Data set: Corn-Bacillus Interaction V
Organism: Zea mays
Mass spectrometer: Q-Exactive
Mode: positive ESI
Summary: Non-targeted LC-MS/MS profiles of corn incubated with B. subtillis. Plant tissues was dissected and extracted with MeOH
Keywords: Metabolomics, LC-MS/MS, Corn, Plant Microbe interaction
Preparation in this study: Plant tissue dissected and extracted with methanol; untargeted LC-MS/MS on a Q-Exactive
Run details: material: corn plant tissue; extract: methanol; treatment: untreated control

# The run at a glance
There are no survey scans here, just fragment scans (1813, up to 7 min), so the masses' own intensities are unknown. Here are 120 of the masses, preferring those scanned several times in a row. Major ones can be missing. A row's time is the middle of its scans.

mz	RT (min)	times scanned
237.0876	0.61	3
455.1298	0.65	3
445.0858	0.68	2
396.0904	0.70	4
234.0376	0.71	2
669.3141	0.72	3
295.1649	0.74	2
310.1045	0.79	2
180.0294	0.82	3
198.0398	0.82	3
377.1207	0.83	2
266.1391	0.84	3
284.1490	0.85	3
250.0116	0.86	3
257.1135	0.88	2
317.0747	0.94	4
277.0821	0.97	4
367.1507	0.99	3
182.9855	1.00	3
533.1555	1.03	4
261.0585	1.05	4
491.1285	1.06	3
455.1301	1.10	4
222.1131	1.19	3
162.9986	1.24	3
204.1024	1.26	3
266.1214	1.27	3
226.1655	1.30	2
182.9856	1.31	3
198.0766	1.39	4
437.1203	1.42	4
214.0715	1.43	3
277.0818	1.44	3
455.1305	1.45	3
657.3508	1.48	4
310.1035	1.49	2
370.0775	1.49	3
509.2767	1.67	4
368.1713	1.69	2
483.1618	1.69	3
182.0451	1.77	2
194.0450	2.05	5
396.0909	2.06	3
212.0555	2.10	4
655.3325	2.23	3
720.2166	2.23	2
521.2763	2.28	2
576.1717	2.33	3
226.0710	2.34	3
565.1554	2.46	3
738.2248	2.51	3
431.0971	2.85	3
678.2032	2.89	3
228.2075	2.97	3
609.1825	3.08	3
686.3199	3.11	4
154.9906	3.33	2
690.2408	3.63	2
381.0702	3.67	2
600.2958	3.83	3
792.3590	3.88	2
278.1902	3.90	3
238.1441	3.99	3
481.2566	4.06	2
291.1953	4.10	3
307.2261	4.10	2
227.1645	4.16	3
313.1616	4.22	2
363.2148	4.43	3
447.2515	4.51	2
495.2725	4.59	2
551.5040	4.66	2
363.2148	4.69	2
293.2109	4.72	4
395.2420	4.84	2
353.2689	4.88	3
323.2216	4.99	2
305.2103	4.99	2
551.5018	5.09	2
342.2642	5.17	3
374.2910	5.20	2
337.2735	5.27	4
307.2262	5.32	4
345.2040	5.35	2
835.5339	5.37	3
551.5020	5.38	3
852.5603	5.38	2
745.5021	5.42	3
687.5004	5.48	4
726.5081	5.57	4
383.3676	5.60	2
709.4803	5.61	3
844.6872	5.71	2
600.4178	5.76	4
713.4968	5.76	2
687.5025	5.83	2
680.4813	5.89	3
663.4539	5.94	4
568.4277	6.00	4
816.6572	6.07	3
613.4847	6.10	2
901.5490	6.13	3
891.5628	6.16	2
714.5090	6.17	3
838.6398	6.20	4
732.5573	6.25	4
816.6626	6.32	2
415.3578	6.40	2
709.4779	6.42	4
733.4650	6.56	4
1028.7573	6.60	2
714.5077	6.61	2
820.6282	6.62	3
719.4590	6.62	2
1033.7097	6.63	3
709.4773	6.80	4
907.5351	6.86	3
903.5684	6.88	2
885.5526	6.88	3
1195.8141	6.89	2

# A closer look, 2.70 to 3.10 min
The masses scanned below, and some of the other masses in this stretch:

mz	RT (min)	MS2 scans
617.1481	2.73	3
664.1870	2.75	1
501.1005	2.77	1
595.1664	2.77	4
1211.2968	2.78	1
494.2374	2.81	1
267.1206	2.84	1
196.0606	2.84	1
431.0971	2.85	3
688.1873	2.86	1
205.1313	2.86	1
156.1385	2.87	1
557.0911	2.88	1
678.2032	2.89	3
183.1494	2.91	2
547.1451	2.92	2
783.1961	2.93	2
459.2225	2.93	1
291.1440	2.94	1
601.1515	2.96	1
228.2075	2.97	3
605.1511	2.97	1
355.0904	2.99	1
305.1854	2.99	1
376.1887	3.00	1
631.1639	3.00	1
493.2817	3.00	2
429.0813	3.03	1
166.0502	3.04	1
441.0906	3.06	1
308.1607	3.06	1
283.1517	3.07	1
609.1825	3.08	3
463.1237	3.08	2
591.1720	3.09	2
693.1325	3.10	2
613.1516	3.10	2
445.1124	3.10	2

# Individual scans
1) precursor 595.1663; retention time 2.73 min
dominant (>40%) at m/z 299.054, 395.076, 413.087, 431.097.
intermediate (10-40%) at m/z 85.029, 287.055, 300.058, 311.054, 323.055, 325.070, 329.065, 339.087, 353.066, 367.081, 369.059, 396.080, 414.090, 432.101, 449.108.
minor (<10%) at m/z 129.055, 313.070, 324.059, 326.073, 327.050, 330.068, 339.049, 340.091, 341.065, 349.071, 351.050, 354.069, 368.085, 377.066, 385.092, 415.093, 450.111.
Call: Ion formula C27H31O15+; adduct and structure open. Confidence 1.00.
Peak formulas, by exact mass:
  449.108 C21H21O11+
  431.097 C21H19O10+
  413.087 C21H17O9+
  385.092 C20H17O8+
  369.059 C19H13O8+
  367.081 C20H15O7+
  353.066 C19H13O7+
  341.065 C18H13O7+
  339.087 C19H15O6+
  339.049 C18H11O7+
  329.065 C17H13O7+
  327.050 C17H11O7+
  325.070 C18H13O6+
  323.055 C18H11O6+
  313.070 C17H13O6+
  311.054 C17H11O6+
  299.054 C16H11O6+
  287.055 C15H11O6+
  129.055 C6H9O3+
  85.029 C4H5O2+

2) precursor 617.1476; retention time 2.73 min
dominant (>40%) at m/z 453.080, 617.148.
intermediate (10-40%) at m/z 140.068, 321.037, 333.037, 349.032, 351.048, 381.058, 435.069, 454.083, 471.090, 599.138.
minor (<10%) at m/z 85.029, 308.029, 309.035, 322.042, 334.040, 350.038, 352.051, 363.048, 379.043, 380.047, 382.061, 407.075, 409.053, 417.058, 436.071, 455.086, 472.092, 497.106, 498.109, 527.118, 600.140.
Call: Likely 2''-O-rhamnosylisoorietin, CC1OC(OC2C(c3c(O)cc4oc(-c5ccc(O)c(O)c5)cc(=O)c4c3O)OC(CO)C(O)C2O)C(O)C(O)C1O or a close isomer (C27H30O15, [M+Na]+). Confidence 0.85.
Possible structures for C27H30O15 [M+Na]+ (probability):
  0.33 2''-O-rhamnosylisoorietin, CC1OC(OC2C(c3c(O)cc4oc(-c5ccc(O)c(O)c5)cc(=O)c4c3O)OC(CO)C(O)C2O)C(O)C(O)C1O
  0.04 Orientin 2''-O-rhamnoside, CC1OC(OC2C(c3c(O)cc(O)c4c(=O)cc(-c5ccc(O)c(O)c5)oc34)OC(CO)C(O)C2O)C(O)C(O)C1O
  0.63 not listed
Peak formulas, by exact mass:
  617.148 C27H30NaO15+ (precursor)
  599.138 C27H28NaO14+ (loss of H2O)
  471.090 C21H20NaO11+
  453.080 C21H18NaO10+
  435.069 C21H16NaO9+
  409.053 C19H14NaO9+
  381.058 C18H14NaO8+
  379.043 C18H12NaO8+
  363.048 C18H12NaO7+
  351.048 C17H12NaO7+
  349.032 C17H10NaO7+
  333.037 C17H10NaO6+
  321.037 C16H10NaO6+
  85.029 C4H5O2+

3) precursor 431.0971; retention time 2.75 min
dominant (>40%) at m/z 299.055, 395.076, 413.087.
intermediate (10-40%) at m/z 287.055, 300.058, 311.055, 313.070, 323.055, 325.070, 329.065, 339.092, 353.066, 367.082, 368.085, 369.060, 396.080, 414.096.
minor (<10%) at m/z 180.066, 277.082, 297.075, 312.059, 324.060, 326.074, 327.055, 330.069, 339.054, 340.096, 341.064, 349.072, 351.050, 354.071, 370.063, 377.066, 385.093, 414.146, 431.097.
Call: Ion formula C21H19O10+; adduct and structure open. Confidence 0.99.
Peak formulas, by exact mass:
  431.097 C21H19O10+ (precursor)
  414.096 C21H18O9+•
  413.087 C21H17O9+ (loss of H2O)
  395.076 C21H15O8+ (loss of 2 H2O)
  385.093 C20H17O8+ (loss of CH2O2)
  377.066 C21H13O7+ (loss of 3 H2O)
  369.060 C19H13O8+ (loss of C2H6O2)
  367.082 C20H15O7+ (loss of CH2O2 + H2O)
  353.066 C19H13O7+ (loss of C2H6O3)
  351.050 C19H11O7+
  349.072 C20H13O6+
  341.064 C18H13O7+ (loss of C3H6O3)
  329.065 C17H13O7+
  325.070 C18H13O6+
  323.055 C18H11O6+
  313.070 C17H13O6+
  311.055 C17H11O6+
  299.055 C16H11O6+
  297.075 C17H13O5+
  287.055 C15H11O6+

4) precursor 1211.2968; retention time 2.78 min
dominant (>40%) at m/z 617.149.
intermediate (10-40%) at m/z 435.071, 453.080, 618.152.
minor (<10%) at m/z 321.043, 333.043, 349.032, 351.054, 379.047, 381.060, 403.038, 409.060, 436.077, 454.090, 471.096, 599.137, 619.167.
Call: Ion formula C54H60NaO30+; adduct and structure open. Much of the strong signal is not assigned to this ion.

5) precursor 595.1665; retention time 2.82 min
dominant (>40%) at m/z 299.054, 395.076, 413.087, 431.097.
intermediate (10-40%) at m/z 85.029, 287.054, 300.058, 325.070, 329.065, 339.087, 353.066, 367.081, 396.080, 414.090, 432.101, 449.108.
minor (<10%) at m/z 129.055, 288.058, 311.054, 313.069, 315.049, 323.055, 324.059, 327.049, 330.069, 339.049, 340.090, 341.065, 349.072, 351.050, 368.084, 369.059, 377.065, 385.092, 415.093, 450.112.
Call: Elutes with scan 2, and together they fit one molecule, C27H30O15, as [M+Na]+ there and [M+H]+ here. That would make the ion C27H31O15+.
Peak formulas, by exact mass:
  449.108 C21H21O11+
  431.097 C21H19O10+
  413.087 C21H17O9+
  385.092 C20H17O8+
  369.059 C19H13O8+
  367.081 C20H15O7+
  353.066 C19H13O7+
  339.087 C19H15O6+
  339.049 C18H11O7+
  329.065 C17H13O7+
  327.049 C17H11O7+
  325.070 C18H13O6+
  323.055 C18H11O6+
  313.069 C17H13O6+
  311.054 C17H11O6+
  299.054 C16H11O6+
  287.054 C15H11O6+
  129.055 C6H9O3+
  85.029 C4H5O2+

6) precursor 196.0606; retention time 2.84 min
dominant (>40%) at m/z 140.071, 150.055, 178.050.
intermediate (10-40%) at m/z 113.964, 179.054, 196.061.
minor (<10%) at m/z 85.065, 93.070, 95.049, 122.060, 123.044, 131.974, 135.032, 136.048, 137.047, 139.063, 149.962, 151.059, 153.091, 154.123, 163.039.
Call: Likely formula C9H9NO4 ([M+H]+, ion C9H10NO4+). Confidence 0.98.
Possible structures for C9H9NO4 [M+H]+ (probability):
  0.42 2-Hydroxy-7-methoxy-2H-1,4-benzoxazin-3(4H)-one, COc1ccc2c(c1)OC(O)C(=O)N2
  0.58 not listed
Peak formulas, by exact mass:
  196.061 C9H10NO4+ (precursor)
  178.050 C9H8NO3+ (loss of H2O)
  150.055 C8H8NO2+ (loss of CH2O2)
  140.071 C7H10NO2+ (loss of C2O2)
  123.044 C7H7O2+ (loss of C2H3NO2)
  122.060 C7H8NO+ (loss of C2H2O3)
  95.049 C6H7O+

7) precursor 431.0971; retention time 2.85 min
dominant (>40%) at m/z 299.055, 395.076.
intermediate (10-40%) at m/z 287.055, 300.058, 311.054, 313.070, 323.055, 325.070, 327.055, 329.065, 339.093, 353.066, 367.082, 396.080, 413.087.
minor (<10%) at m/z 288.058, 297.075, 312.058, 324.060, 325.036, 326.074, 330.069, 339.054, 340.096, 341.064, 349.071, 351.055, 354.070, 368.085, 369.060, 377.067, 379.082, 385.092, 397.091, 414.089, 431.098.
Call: Ion formula C21H19O10+; adduct and structure open. Confidence 0.99. Class: Flavonoids.
Peak formulas, by exact mass:
  431.098 C21H19O10+ (precursor)
  413.087 C21H17O9+ (loss of H2O)
  395.076 C21H15O8+ (loss of 2 H2O)
  385.092 C20H17O8+ (loss of CH2O2)
  369.060 C19H13O8+ (loss of C2H6O2)
  367.082 C20H15O7+ (loss of CH2O2 + H2O)
  353.066 C19H13O7+ (loss of C2H6O3)
  349.071 C20H13O6+
  341.064 C18H13O7+ (loss of C3H6O3)
  329.065 C17H13O7+
  325.070 C18H13O6+
  323.055 C18H11O6+
  313.070 C17H13O6+
  311.054 C17H11O6+
  299.055 C16H11O6+
  297.075 C17H13O5+
  287.055 C15H11O6+

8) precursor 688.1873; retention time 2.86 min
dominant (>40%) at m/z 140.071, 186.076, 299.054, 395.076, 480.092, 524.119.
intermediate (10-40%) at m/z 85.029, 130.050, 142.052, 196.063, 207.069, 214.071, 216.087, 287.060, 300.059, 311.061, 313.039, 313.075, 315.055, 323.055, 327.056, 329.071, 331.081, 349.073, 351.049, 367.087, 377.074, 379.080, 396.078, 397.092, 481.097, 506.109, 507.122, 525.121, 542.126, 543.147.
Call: Formula candidates: C32H34NO16+, score 0.79. Assuming C32H34NO16+: fragments: 524.119 C26H22NO11+, 506.109 C26H20NO10+, 480.092 C24H18NO10+, 397.092 C21H17O8+, 395.076 C21H15O8+, 379.080 C21H15O7+, 367.087 C13H19O12+, 351.049 C19H11O7+, 349.073 C20H13O6+, 331.081 C17H15O7+, 329.071 C10H17O12+, 327.056 C10H15O12+, 323.055 C18H11O6+, 315.055 C9H15O12+, 313.039 C9H13O12+, 311.061 C10H15O11+, 299.054 C16H11O6+, 287.060 C8H15O11+, 216.087 C9H14NO5+, 214.071 C9H12NO5+, 186.076 C8H12NO4+, 85.029 C4H5O2+. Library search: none.

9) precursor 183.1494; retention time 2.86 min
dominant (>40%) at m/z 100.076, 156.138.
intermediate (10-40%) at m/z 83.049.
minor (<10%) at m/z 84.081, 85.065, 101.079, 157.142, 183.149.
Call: Likely formula C10H18N2O ([M+H]+, ion C10H19N2O+). Confidence 0.98.
Peak formulas, by exact mass:
  183.149 C10H19N2O+ (precursor)
  156.138 C9H18NO+ (loss of HCN)
  100.076 C5H10NO+ (loss of C5H9N)
  85.065 C5H9O+ (loss of C5H10N2)
  83.049 C5H7O+

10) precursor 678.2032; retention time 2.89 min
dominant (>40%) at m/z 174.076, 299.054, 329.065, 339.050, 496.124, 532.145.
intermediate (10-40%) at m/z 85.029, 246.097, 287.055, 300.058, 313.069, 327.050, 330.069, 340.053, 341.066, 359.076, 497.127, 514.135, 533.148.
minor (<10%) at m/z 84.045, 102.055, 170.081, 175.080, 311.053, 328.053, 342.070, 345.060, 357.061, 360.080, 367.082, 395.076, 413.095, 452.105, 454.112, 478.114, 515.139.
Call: Likely formula C31H35NO16 ([M+H]+, ion C31H36NO16+). Confidence 0.92.
Peak formulas, by exact mass:
  532.145 C25H26NO12+
  514.135 C25H24NO11+
  496.124 C25H22NO10+
  454.112 C23H20NO9+
  452.105 C16H22NO14+
  395.076 C21H15O8+
  367.082 C20H15O7+
  359.076 C18H15O8+
  357.061 C18H13O8+
  345.060 C17H13O8+
  341.066 C18H13O7+
  339.050 C18H11O7+
  329.065 C17H13O7+
  327.050 C17H11O7+
  313.069 C17H13O6+
  299.054 C16H11O6+
  287.055 C15H11O6+
  246.097 C10H16NO6+
  174.076 C7H12NO4+
  170.081 C8H12NO3+
  102.055 C4H8NO2+
  85.029 C4H5O2+
  84.045 C4H6NO+

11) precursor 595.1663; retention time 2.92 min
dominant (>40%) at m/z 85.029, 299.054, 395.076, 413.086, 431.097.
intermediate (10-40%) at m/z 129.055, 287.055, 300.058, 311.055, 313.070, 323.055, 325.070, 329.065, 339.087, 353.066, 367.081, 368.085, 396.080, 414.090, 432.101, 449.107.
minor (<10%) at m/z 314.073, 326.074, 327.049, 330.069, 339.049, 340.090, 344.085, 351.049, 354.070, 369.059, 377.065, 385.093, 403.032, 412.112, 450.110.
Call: Comes out with scan 2, and together they fit one molecule, C27H30O15, as [M+Na]+ there and [M+H]+ here. So this ion is probably C27H31O15+.
Peak formulas, by exact mass:
  449.107 C21H21O11+
  431.097 C21H19O10+
  413.086 C21H17O9+
  385.093 C20H17O8+
  367.081 C20H15O7+
  353.066 C19H13O7+
  339.087 C19H15O6+
  339.049 C18H11O7+
  329.065 C17H13O7+
  327.049 C17H11O7+
  325.070 C18H13O6+
  323.055 C18H11O6+
  313.070 C17H13O6+
  311.055 C17H11O6+
  299.054 C16H11O6+
  287.055 C15H11O6+
  129.055 C6H9O3+
  85.029 C4H5O2+

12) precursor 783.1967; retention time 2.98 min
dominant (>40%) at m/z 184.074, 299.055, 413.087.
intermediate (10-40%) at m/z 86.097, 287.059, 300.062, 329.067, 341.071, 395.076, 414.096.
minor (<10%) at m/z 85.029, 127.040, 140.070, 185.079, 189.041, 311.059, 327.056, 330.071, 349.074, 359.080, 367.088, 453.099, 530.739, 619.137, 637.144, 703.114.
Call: Fragments with one fitting formula: 86.097 C5H12N+, 85.029 C4H5O2+. No formula scored well. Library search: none.

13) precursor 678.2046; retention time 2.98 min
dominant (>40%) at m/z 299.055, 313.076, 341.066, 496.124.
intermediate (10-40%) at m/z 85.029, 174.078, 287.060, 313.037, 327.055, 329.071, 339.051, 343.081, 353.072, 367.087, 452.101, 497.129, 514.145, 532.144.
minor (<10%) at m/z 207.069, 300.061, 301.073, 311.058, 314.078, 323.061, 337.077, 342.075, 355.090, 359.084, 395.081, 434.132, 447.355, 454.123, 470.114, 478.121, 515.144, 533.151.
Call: Likely formula C31H35NO16 ([M+H]+, ion C31H36NO16+). Confidence 0.74.
Peak formulas, by exact mass:
  533.151 C22H29O15+
  532.144 C25H26NO12+
  514.145 C26H26O11+•
  496.124 C25H22NO10+
  478.121 C18H24NO14+
  470.114 C16H24NO15+
  434.132 C17H24NO12+
  395.081 C14H19O13+
  367.087 C13H19O12+
  359.084 C11H19O13+
  353.072 C12H17O12+
  343.081 C18H15O7+
  342.075 C21H12NO4+
  341.066 C18H13O7+
  339.051 C18H11O7+
  337.077 C12H17O11+
  329.071 C10H17O12+
  327.055 C10H15O12+
  323.061 C11H15O11+
  313.076 C10H17O11+
  299.055 C16H11O6+
  287.060 C8H15O11+
  85.029 C4H5O2+

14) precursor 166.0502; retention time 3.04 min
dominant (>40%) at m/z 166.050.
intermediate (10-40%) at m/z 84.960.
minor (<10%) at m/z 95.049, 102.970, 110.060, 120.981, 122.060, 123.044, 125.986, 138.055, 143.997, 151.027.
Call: Likely calcium adduct ion: CaC2H12N3O3+. Confidence 0.59.

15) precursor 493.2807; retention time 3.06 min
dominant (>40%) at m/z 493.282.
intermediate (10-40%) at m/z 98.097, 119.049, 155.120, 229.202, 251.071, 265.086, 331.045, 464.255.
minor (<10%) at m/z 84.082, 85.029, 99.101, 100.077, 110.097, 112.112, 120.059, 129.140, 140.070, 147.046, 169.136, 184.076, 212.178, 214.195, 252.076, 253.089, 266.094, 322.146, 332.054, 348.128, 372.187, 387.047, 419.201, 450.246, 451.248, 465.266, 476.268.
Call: [M+H]+ of C28H36N4O4; a weak lead is O=C1C2c3cc(ccc3OC2c2ccc(O)cc2)C2CC(O)=NCCCN1CCCCNCCCN2 or something close to it. Confidence 0.51.
Possible structures for C28H36N4O4 [M+H]+ (probability):
  0.35 O=C1C2c3cc(ccc3OC2c2ccc(O)cc2)C2CC(O)=NCCCN1CCCCNCCCN2
  0.12 O=C1CC2NCCCNCCCCN(CCCN1)C(=O)C=Cc1ccc(O)c(c1)Oc1ccc2cc1
  0.11 O=C1CC2NCCCNCCCCN(CCCN1)C(=O)C1c3c(cccc32)OC1c1ccc(O)cc1
  0.06 O=C1CC2NCCCCNCCCN(CCCN1)C(=O)C1c3cc2ccc3OC1c1ccc(O)cc1
  0.36 not listed
Peak formulas, by exact mass:
  493.282 C28H37N4O4+ (precursor)
  464.255 C27H34N3O4+ (loss of CH3N)
  266.094 C17H14O3+•
  265.086 C17H13O3+
  251.071 C16H11O3+
  229.202 C11H25N4O+
  184.076 C12H10NO+
  140.070 C7H10NO2+
  119.049 C8H7O+
  112.112 C7H14N+
  110.097 C7H12N+
  98.097 C6H12N+
  85.029 C4H5O2+
  84.082 C5H10N+

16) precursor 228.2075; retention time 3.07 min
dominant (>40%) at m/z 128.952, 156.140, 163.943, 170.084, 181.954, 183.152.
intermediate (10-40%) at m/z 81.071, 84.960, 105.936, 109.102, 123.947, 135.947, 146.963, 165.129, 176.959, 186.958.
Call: Tentative composition C12H26N3O+. This scan alone may not settle the call.

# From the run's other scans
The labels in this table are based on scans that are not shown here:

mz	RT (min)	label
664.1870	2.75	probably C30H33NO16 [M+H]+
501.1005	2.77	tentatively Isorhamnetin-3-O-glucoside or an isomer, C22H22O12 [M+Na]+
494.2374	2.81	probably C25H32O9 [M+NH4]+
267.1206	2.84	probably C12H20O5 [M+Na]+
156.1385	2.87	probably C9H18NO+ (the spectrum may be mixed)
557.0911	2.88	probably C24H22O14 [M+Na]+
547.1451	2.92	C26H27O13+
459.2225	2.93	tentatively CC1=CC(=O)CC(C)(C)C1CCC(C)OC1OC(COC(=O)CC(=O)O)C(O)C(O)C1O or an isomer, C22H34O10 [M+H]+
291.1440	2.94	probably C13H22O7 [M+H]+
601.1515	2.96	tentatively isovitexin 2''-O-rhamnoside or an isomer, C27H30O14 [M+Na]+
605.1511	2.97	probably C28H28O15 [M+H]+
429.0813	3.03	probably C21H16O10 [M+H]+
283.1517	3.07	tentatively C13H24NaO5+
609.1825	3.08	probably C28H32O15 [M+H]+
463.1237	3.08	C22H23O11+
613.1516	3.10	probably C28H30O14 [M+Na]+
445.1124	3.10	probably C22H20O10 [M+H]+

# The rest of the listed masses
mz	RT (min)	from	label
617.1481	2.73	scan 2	likely 2''-O-rhamnosylisoorietin or an isomer, C27H30O15 [M+Na]+
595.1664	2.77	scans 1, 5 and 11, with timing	probably [M+H]+ of the molecule that gives 617.1481 (likely 2''-O-rhamnosylisoorietin or an isomer)
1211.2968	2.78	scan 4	probably C54H60NaO30+ (the spectrum may be mixed)
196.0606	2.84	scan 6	probably C9H9NO4 [M+H]+
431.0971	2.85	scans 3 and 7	C21H19O10+
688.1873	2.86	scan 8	unlabelled
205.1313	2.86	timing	probably [M+Na]+ of the molecule that gives 183.1494 (C10H18N2O)
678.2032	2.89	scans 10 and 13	probably C31H35NO16 [M+H]+
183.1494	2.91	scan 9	probably C10H18N2O [M+H]+
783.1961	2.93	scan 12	unlabelled
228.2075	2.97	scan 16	tentatively C12H26N3O+
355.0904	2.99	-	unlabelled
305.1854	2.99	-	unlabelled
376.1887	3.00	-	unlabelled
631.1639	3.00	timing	probably [M+Na]+ of the molecule that gives 609.1825 (C28H32O15)
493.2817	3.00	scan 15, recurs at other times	tentatively O=C1C2c3cc(ccc3OC2c2ccc(O)cc2)C2CC(O)=NCCCN1CCCCNCCCN2 or an isomer, C28H36N4O4 [M+H]+ (perhaps background, or a peak's tail)
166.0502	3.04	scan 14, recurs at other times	probably a calcium adduct ion (perhaps background, or a peak's tail)
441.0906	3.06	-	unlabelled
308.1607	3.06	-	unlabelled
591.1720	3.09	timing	probably [M+H-H2O]+ of the molecule that gives 609.1825 (C28H32O15)
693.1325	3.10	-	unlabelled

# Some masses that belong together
- At 2.73 min, 2 masses probably come from one molecule, likely 2''-O-rhamnosylisoorietin or an isomer (C27H30O15): 617.1481 [M+Na]+ and 595.1664 [M+H]+.
- At 2.91 min, 2 masses probably come from one molecule, C10H18N2O: 183.1494 [M+H]+ and 205.1313 [M+Na]+.
- At 3.08 min, 3 masses probably come from one molecule, C28H32O15: 609.1825 [M+H]+, 631.1639 [M+Na]+ and 591.1720 [M+H-H2O]+.